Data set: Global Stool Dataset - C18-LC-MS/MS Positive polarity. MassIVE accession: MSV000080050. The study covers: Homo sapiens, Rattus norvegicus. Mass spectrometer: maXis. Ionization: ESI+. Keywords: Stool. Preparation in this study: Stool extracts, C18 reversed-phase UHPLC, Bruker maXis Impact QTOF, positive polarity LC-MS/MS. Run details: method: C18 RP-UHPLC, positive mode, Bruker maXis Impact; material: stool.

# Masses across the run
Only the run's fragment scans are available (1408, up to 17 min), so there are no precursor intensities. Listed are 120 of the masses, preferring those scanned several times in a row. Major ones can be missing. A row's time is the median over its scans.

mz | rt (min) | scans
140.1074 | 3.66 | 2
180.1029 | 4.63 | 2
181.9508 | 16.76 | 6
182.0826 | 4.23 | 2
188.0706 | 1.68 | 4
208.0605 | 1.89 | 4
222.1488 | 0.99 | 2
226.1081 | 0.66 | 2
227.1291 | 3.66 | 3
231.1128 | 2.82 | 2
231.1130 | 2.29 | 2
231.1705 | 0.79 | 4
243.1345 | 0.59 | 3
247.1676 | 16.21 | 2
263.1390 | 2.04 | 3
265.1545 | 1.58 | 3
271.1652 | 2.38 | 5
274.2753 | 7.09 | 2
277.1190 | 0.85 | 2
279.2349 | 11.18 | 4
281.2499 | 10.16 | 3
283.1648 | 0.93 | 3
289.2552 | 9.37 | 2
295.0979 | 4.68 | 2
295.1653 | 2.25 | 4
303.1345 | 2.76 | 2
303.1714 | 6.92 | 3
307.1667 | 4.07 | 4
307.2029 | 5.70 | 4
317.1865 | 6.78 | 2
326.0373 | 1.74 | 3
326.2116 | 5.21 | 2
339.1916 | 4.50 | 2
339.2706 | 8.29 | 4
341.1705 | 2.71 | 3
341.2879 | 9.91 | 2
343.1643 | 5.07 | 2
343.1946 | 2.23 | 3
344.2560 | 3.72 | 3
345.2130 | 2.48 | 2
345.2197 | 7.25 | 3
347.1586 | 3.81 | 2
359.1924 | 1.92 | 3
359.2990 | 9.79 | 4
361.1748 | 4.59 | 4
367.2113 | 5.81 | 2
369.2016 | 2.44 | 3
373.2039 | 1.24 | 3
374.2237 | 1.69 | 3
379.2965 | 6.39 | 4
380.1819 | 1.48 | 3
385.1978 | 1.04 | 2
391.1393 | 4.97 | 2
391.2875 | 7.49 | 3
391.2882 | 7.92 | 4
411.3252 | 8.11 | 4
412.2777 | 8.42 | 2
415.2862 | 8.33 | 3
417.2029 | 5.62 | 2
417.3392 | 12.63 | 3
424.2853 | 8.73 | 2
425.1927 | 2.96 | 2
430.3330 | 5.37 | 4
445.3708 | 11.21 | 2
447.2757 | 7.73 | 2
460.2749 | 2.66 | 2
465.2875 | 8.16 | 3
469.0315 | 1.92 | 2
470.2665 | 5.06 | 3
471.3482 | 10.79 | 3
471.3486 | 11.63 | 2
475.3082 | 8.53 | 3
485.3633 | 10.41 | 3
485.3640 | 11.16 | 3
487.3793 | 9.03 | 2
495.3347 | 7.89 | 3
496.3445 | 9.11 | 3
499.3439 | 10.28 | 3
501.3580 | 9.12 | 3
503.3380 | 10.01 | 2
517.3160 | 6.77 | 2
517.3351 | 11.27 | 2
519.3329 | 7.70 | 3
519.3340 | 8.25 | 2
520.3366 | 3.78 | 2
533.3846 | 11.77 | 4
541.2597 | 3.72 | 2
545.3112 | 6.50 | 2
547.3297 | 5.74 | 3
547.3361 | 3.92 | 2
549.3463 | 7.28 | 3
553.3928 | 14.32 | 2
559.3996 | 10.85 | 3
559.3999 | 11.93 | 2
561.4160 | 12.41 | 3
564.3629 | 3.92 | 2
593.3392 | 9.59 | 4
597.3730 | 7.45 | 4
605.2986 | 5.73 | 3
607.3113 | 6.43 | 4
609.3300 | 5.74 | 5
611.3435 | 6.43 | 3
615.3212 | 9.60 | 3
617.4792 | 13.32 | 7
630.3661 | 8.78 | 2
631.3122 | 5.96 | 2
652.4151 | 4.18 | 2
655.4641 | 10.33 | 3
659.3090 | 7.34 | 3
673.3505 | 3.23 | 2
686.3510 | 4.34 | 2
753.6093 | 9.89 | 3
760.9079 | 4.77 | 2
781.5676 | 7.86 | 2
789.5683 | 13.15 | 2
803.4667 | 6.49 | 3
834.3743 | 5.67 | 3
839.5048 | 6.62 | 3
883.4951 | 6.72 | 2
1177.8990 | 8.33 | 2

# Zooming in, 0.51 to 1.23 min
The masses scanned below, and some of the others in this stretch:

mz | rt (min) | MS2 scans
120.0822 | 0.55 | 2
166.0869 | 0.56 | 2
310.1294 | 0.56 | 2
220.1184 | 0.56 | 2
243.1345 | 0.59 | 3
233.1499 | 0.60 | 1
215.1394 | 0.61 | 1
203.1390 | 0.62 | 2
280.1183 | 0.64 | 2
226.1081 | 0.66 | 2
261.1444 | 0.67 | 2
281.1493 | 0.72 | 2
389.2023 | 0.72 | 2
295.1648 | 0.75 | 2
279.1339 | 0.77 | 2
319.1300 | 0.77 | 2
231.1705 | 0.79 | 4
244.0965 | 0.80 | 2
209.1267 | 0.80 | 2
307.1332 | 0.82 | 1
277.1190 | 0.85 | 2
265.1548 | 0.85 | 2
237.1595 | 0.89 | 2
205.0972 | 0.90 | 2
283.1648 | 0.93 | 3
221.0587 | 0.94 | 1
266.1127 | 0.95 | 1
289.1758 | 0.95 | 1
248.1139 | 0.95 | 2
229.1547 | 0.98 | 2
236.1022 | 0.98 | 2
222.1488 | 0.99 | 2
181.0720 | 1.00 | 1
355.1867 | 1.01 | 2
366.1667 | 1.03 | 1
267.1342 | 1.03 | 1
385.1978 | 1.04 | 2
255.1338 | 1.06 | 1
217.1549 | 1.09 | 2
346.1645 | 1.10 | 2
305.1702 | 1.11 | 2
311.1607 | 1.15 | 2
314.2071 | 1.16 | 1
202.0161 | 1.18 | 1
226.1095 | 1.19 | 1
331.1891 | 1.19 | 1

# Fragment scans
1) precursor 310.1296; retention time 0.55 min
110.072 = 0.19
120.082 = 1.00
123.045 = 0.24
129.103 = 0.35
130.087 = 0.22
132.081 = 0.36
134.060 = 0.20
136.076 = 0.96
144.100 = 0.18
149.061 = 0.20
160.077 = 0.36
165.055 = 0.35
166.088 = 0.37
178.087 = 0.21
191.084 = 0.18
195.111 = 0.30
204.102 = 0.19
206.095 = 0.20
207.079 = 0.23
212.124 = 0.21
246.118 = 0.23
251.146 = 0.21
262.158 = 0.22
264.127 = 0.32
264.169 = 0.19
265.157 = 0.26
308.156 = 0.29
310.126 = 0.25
Ion formula probably C15H20NO6+. Estimated probability 0.80.
Peak assignments:
- 264.127 C14H18NO4+ (CH2O2 lost)
- 204.102 C12H14NO2+
- 178.087 C10H12NO2+
- 166.088 C9H12NO2+
- 165.055 C9H9O3+
- 160.077 C10H10NO+
- 149.061 C9H9O2+
- 136.076 C8H10NO+
- 134.060 C8H8NO+
- 132.081 C9H10N+
- 130.087 C6H12NO2+
- 123.045 C7H7O2+
- 120.082 C8H10N+

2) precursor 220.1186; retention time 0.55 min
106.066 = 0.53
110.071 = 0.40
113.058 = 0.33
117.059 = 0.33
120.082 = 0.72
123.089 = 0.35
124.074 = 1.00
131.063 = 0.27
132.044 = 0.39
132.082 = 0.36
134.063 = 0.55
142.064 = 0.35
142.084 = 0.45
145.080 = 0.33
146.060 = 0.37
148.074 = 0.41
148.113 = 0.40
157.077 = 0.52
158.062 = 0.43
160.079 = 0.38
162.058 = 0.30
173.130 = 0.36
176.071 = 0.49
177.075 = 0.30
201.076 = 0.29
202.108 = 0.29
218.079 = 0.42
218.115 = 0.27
Precursor loses H2O to 202.108. No formula scored well. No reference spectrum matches.

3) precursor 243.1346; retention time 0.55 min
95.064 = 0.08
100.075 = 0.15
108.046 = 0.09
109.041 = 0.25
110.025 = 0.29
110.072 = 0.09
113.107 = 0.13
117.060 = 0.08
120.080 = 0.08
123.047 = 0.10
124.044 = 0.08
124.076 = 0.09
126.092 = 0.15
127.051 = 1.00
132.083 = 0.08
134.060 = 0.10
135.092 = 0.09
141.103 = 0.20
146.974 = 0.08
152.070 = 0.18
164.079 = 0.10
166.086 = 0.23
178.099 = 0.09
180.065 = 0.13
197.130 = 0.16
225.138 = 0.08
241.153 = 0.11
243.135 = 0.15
Ion formula probably C11H19N2O4+. Estimated probability 0.53.
Peak assignments:
- 243.135 C11H19N2O4+ (precursor)
- 197.130 C10H17N2O2+ (CH2O2 lost)
- 180.065 C9H10NO3+
- 166.086 C9H12NO2+ (C2H7NO2 lost)
- 152.070 C8H10NO2+ (C3H9NO2 lost)
- 141.103 C7H13N2O+
- 135.092 C8H11N2+
- 134.060 C8H8NO+
- 132.083 C9H10N+
- 127.051 C5H7N2O2+
- 126.092 C7H12NO+
- 124.076 C7H10NO+
- 123.047 C7H7O2+
- 120.080 C8H10N+
- 113.107 C6H13N2+
- 110.025 C5H4NO2+
- 109.041 C5H5N2O+
- 108.046 C6H6NO+
- 100.075 C5H10NO+

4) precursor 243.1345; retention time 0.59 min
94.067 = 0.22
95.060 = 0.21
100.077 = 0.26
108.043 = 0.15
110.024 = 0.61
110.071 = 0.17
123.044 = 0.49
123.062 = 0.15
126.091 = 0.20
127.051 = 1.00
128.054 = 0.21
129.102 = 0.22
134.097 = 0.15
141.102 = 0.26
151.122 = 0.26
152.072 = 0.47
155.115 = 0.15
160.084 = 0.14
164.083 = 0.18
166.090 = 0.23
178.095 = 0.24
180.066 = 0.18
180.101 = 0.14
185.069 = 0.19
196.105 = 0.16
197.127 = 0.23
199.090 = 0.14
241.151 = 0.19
Ion formula probably C11H19N2O4+. A better scan would help confirm this. Estimated probability 0.67.
Peak assignments:
- 180.066 C9H10NO3+
- 152.072 C8H10NO2+ (C3H9NO2 lost)
- 151.122 C9H15N2+ (C2H4O4 lost)
- 141.102 C7H13N2O+
- 134.097 C9H12N+
- 129.102 C6H13N2O+
- 127.051 C5H7N2O2+
- 126.091 C7H12NO+
- 123.044 C7H7O2+
- 110.024 C5H4NO2+
- 108.043 C6H6NO+
- 100.077 C5H10NO+
- 95.060 C5H7N2+
- 94.067 C6H8N+

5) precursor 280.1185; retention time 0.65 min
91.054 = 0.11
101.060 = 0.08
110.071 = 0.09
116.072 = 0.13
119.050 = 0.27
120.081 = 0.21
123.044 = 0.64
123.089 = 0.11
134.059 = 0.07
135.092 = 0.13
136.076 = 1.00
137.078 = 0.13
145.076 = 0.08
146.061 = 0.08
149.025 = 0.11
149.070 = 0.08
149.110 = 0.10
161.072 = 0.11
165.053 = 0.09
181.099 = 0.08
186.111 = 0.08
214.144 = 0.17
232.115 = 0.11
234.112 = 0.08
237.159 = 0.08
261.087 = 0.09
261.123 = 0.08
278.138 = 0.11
Likely formula C14H17NO5 ([M+H]+, ion C14H18NO5+). Estimated probability 0.82.
Peak assignments:
- 234.112 C13H16NO3+ (CH2O2 lost)
- 149.025 C8H5O3+
- 146.061 C9H8NO+
- 136.076 C8H10NO+
- 134.059 C8H8NO+
- 123.044 C7H7O2+
- 120.081 C8H10N+
- 119.050 C8H7O+
- 116.072 C5H10NO2+
- 101.060 C5H9O2+
- 91.054 C7H7+

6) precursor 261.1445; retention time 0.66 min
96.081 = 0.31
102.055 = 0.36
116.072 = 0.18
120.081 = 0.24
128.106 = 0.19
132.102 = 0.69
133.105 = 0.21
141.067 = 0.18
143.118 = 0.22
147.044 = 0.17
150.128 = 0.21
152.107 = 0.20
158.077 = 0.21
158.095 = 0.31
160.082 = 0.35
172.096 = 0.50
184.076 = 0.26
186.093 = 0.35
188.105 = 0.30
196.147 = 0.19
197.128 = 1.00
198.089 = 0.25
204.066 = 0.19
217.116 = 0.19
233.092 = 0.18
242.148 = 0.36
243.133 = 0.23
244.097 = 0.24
Likely formula C11H20N2O5 ([M+H]+, ion C11H21N2O5+). A better scan would help confirm this. Estimated probability 0.84.
Candidates for C11H20N2O5 [M+H]+, with the chance of each:
- 8% Glu-Leu, CC(C)CC(NC(=O)C(N)CCC(=O)O)C(=O)O
- 5% glutamylisoleucine, CCC(C)C(NC(=O)C(N)CCC(=O)O)C(=O)O
- 87% something else
Peak assignments:
- 243.133 C11H19N2O4+ (H2O lost)
- 197.128 C10H17N2O2+ (CH2O2 + H2O lost)
- 152.107 C9H14NO+
- 150.128 C10H16N+
- 147.044 C9H7O2+
- 143.118 C7H15N2O+
- 141.067 C6H9N2O2+
- 132.102 C6H14NO2+
- 128.106 C7H14NO+
- 120.081 C8H10N+
- 116.072 C5H10NO2+
- 102.055 C4H8NO2+
- 96.081 C6H10N+

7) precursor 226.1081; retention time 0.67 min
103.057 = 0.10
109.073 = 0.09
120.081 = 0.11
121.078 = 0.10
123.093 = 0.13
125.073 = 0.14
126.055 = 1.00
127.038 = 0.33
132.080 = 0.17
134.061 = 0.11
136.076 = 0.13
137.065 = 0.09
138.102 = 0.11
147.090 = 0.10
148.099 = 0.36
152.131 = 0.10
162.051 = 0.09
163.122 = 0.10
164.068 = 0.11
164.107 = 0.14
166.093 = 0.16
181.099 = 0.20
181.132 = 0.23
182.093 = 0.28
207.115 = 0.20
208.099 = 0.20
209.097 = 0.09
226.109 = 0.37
Likely formula C11H15NO4 ([M+H]+, ion C11H16NO4+). A better scan would help confirm this. Estimated probability 0.75.
Peak assignments:
- 226.109 C11H16NO4+ (precursor)
- 208.099 C11H14NO3+ (H2O lost)
- 164.107 C10H14NO+ (CH2O3 lost)
- 136.076 C8H10NO+ (C3H6O3 lost)
- 134.061 C8H8NO+ (C3H8O3 lost)
- 132.080 C9H10N+ (C2H6O4 lost)
- 127.038 C6H7O3+ (C5H9NO lost)
- 126.055 C6H8NO2+
- 120.081 C8H10N+

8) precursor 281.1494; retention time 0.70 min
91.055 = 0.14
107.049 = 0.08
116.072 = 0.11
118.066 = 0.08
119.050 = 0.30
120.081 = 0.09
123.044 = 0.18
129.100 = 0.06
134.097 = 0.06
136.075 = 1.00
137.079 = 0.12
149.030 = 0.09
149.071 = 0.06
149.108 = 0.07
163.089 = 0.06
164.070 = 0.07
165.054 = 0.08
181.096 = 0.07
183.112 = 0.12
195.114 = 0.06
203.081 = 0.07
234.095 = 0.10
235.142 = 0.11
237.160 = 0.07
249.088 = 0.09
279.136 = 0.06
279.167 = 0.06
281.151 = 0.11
Ion formula probably C14H21N2O4+. Estimated probability 0.55.
Candidates for C14H20N2O4 [M+H]+, with the chance of each:
- 14% 2-(butylcarbamoylamino)-3-(4-hydroxyphenyl)propanoic acid, CCCCNC(=O)NC(Cc1ccc(O)cc1)C(=O)O
- 3% Tyrosyl-Valine, CC(C)C(NC(=O)C(N)Cc1ccc(O)cc1)C(=O)O
- 83% something else
Peak assignments:
- 281.151 C14H21N2O4+ (precursor)
- 237.160 C13H21N2O2+ (CO2 lost)
- 203.081 C11H11N2O2+
- 195.114 C10H15N2O2+ (C4H6O2 lost)
- 165.054 C9H9O3+
- 164.070 C9H10NO2+
- 163.089 C9H11N2O+
- 149.108 C9H13N2+
- 149.071 C8H9N2O+
- 136.075 C8H10NO+
- 134.097 C9H12N+
- 123.044 C7H7O2+
- 120.081 C8H10N+
- 119.050 C8H7O+
- 118.066 C8H8N+
- 116.072 C5H10NO2+
- 107.049 C7H7O+
- 91.055 C7H7+

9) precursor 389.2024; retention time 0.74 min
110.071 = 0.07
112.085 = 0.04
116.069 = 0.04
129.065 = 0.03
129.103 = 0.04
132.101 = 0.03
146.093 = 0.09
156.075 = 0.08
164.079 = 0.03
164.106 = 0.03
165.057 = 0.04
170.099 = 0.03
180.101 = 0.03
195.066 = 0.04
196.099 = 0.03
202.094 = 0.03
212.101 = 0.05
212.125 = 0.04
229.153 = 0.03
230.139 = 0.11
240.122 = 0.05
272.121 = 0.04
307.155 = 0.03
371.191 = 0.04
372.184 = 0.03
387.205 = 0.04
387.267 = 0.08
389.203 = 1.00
Precursor loses H2O to 371.191. Small ions: 116.069 C5H10NO2+. No formula scored well. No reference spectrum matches.

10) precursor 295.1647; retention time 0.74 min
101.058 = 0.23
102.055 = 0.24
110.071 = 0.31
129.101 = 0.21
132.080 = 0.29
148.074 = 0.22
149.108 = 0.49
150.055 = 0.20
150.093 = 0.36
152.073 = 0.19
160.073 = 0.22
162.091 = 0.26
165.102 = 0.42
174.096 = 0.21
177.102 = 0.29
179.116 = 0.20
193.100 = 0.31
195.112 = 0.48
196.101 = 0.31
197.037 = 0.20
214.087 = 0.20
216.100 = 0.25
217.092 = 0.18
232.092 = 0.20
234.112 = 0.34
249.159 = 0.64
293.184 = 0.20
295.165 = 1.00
Precursor loses CH2O2 to 249.159, C6H10O4 to 149.108. Small ions: 102.055 C4H8NO2+. No formula scored well. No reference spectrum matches.

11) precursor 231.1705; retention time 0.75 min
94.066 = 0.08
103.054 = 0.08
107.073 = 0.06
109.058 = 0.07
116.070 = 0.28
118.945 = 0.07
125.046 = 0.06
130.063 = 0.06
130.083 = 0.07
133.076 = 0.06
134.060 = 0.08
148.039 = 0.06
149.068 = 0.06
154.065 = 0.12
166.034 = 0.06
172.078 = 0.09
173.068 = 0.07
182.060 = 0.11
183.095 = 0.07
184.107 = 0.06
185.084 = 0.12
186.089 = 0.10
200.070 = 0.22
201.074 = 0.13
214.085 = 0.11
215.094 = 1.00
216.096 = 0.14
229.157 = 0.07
Ion formula probably C11H23N2O3+. A better scan would help confirm this. Much of the strong signal is not assigned to this ion.

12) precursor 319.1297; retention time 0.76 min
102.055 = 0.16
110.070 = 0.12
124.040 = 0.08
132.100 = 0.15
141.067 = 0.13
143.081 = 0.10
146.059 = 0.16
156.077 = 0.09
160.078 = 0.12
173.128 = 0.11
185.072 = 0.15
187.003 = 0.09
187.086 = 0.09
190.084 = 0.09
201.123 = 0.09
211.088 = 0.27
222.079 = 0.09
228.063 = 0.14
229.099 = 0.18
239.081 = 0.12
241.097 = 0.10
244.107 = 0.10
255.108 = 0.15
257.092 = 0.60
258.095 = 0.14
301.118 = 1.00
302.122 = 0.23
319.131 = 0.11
Likely formula C16H18N2O5 ([M+H]+, ion C16H19N2O5+). A better scan would help confirm this. Estimated probability 0.79.
Peak assignments:
- 319.131 C16H19N2O5+ (precursor)
- 301.118 C16H17N2O4+ (H2O lost)
- 257.092 C14H13N2O3+ (C2H6O2 lost)
- 241.097 C14H13N2O2+ (C2H6O3 lost)
- 239.081 C14H11N2O2+
- 229.099 C13H13N2O2+ (C3H6O3 lost)
- 222.079 C11H12NO4+ (C5H7NO lost)
- 211.088 C13H11N2O+
- 187.086 C11H11N2O+
- 185.072 C11H9N2O+
- 160.078 C10H10NO+
- 146.059 C9H8NO+
- 143.081 C6H11N2O2+
- 141.067 C6H9N2O2+
- 124.040 C6H6NO2+
- 102.055 C4H8NO2+

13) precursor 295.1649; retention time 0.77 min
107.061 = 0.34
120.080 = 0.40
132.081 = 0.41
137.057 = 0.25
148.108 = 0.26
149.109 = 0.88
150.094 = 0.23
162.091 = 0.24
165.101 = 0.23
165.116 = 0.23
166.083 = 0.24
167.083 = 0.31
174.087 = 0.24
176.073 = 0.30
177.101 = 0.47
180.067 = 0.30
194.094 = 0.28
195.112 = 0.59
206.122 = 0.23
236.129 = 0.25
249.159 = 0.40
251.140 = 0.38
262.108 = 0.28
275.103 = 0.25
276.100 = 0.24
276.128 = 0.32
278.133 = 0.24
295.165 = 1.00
Precursor loses CH2O2 to 249.159. Tentative formulas, best first: C15H23N2O4+, score 0.30. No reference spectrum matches.

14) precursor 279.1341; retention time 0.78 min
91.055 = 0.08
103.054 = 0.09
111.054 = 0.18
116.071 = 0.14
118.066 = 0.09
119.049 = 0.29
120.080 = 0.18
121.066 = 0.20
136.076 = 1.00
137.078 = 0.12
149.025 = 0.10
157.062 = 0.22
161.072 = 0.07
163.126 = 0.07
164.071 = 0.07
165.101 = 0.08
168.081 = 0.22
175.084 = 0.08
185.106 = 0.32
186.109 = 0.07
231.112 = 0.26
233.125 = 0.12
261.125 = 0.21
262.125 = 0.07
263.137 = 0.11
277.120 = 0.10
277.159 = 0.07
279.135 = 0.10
Ion formula probably C14H19N2O4+. Estimated probability 0.66.
Peak assignments:
- 279.135 C14H19N2O4+ (precursor)
- 261.125 C14H17N2O3+ (H2O lost)
- 231.112 C13H15N2O2+ (CH4O2 lost)
- 168.081 C12H10N+
- 164.071 C9H10NO2+
- 161.072 C9H9N2O+
- 157.062 C6H9N2O3+
- 149.025 C8H5O3+
- 136.076 C8H10NO+
- 121.066 C8H9O+
- 120.080 C8H10N+
- 119.049 C8H7O+
- 118.066 C8H8N+
- 116.071 C5H10NO2+
- 111.054 C5H7N2O+
- 103.054 C8H7+
- 91.055 C7H7+

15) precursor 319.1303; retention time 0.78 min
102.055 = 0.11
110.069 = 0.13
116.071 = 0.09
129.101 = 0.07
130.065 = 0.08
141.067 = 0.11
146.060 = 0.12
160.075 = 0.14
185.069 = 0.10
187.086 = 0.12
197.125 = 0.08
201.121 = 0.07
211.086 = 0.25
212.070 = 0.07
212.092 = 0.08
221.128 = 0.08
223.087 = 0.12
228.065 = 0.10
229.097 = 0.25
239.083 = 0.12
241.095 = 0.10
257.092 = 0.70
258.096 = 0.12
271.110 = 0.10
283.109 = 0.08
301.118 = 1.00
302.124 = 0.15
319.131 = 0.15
Likely formula C16H18N2O5 ([M+H]+, ion C16H19N2O5+). Estimated probability 0.78.
Peak assignments:
- 319.131 C16H19N2O5+ (precursor)
- 301.118 C16H17N2O4+ (H2O lost)
- 283.109 C16H15N2O3+ (2 H2O lost)
- 271.110 C15H15N2O3+ (CH4O2 lost)
- 257.092 C14H13N2O3+ (C2H6O2 lost)
- 239.083 C14H11N2O2+
- 229.097 C13H13N2O2+ (C3H6O3 lost)
- 228.065 C13H10NO3+ (C3H9NO2 lost)
- 223.087 C14H11N2O+
- 221.128 C12H17N2O2+ (C4H2O3 lost)
- 187.086 C11H11N2O+
- 160.075 C10H10NO+
- 146.060 C9H8NO+
- 141.067 C6H9N2O2+
- 130.065 C9H8N+
- 129.101 C6H13N2O+
- 116.071 C5H10NO2+
- 102.055 C4H8NO2+

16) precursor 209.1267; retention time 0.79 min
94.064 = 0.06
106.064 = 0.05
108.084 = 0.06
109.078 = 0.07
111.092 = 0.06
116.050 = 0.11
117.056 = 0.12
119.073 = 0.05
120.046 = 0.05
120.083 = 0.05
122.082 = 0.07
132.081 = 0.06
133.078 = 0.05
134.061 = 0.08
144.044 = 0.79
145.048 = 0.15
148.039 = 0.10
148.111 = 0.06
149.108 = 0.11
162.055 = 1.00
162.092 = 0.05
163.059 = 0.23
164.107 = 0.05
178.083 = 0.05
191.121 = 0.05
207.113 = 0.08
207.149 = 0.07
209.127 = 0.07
Small ions: 122.082 C4H12NO3+. No formula scored well. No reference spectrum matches.

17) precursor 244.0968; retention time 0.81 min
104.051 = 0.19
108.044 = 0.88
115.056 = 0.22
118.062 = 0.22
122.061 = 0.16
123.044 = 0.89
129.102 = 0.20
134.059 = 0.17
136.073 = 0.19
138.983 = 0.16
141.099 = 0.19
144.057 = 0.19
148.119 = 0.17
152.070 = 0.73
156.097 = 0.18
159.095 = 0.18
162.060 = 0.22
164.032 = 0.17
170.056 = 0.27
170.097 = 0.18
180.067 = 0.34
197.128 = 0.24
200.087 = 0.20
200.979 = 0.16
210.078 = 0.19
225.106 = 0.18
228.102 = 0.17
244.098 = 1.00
Precursor loses C2H2O3 to 170.097. No formula scored well. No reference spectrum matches.

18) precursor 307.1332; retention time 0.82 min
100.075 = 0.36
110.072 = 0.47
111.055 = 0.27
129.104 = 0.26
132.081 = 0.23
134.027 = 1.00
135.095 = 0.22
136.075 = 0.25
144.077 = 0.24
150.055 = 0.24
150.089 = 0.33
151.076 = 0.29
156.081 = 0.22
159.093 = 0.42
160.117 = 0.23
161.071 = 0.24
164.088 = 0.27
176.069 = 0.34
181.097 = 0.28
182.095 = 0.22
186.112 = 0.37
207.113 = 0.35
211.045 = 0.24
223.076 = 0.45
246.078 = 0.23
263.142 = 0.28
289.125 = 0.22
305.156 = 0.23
Precursor loses H2O to 289.125, CO2 to 263.142. Tentative formulas, best first: C12H23N2O5S+, score 0.38. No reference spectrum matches.

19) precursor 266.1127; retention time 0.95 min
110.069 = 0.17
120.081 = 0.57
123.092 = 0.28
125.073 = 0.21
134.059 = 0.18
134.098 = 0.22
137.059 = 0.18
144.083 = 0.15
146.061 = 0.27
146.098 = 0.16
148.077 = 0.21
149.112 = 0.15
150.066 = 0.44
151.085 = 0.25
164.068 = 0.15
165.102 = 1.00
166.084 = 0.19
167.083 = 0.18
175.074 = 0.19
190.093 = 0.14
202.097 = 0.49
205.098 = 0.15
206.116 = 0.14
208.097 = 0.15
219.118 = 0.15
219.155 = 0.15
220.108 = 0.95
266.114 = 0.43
Precursor loses CH2O2 to 220.108, CH2O2 + H2O to 202.097. Small ions: 125.073 C6H9N2O+. Tentative formulas, best first: C12H16N3O4+, score 0.16. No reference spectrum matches.

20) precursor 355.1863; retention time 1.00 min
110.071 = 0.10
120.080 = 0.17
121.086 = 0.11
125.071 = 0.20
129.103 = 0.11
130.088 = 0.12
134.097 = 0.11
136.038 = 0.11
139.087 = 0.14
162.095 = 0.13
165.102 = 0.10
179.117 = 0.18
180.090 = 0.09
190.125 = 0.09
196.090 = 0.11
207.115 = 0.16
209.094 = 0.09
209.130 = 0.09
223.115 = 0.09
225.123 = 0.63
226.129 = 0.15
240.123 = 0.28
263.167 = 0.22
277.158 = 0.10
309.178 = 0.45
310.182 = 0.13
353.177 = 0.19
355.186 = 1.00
Precursor loses CH2O2 to 309.178, C6H10O4 to 209.130. Small ions: 121.086 C5H13O3+. No formula scored well. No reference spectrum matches.

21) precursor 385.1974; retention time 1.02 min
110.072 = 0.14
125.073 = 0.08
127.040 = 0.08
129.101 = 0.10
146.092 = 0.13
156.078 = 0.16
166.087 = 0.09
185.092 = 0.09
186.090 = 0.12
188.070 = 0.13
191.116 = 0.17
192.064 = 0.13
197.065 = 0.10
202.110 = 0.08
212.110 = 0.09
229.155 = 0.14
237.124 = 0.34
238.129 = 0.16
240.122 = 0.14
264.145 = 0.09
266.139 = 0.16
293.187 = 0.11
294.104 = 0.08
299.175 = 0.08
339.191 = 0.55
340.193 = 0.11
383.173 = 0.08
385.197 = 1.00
Precursor loses CH2O2 to 339.191. No formula scored well. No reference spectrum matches.

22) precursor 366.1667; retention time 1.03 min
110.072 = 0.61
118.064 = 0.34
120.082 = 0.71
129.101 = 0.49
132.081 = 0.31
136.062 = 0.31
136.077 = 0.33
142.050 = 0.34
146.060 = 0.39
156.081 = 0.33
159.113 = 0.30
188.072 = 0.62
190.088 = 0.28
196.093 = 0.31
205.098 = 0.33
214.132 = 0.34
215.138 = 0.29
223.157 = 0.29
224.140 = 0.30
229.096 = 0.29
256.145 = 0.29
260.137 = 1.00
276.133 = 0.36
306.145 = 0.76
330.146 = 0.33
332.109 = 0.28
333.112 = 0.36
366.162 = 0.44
Precursor loses 2 H2O to 330.146, C2H4O2 to 306.145. Tentative formulas, best first: C17H24N3O6+, score 0.12. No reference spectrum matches.

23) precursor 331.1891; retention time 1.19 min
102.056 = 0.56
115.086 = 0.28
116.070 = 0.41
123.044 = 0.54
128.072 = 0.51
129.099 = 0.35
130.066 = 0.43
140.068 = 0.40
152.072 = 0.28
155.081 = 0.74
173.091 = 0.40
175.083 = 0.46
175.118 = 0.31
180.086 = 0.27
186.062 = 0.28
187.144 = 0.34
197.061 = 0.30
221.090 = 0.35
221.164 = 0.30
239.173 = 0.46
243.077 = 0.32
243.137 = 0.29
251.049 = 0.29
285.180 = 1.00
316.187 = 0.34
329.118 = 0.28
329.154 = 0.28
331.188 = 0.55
Precursor loses CH2O2 to 285.180. Small ions: 116.070 C5H10NO2+, 115.086 C5H11N2O+, 102.056 C4H8NO2+. No formula scored well. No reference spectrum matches.

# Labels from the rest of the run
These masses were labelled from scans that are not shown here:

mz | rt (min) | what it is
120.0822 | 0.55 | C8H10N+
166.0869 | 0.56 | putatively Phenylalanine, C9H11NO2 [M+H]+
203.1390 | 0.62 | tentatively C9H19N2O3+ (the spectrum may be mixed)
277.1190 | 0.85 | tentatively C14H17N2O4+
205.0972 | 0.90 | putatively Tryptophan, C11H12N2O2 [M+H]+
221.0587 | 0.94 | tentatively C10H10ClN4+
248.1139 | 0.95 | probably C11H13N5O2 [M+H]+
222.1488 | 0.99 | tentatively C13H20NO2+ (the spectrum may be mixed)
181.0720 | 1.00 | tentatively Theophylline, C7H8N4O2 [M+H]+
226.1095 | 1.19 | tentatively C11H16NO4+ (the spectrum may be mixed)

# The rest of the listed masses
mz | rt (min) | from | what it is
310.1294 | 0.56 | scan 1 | tentatively C15H20NO6+
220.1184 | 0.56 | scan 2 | unknown
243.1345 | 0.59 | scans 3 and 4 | tentatively C11H19N2O4+
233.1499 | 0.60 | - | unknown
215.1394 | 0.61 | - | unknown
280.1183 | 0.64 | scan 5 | probably C14H17NO5 [M+H]+
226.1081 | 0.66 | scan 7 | probably C11H15NO4 [M+H]+
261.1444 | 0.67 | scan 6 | probably C11H20N2O5 [M+H]+
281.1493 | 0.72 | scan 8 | tentatively C14H21N2O4+
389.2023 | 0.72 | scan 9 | unknown
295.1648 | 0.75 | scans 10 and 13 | unknown
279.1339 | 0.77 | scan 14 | tentatively C14H19N2O4+
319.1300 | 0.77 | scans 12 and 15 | probably C16H18N2O5 [M+H]+
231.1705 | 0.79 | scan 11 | tentatively C11H23N2O3+ (the spectrum may be mixed)
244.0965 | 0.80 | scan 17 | unknown
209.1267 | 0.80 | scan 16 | unknown
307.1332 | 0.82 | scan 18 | unknown
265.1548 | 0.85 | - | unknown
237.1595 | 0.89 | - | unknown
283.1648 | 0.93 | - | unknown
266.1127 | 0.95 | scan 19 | unknown
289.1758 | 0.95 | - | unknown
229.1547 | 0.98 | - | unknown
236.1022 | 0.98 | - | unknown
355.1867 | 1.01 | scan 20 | unknown
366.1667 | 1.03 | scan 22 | unknown
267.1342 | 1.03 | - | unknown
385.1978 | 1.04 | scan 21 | unknown
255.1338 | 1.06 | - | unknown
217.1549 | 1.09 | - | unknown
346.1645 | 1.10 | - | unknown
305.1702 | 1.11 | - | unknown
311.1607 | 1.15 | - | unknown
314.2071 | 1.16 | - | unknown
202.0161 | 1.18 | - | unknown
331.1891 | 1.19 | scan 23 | unknown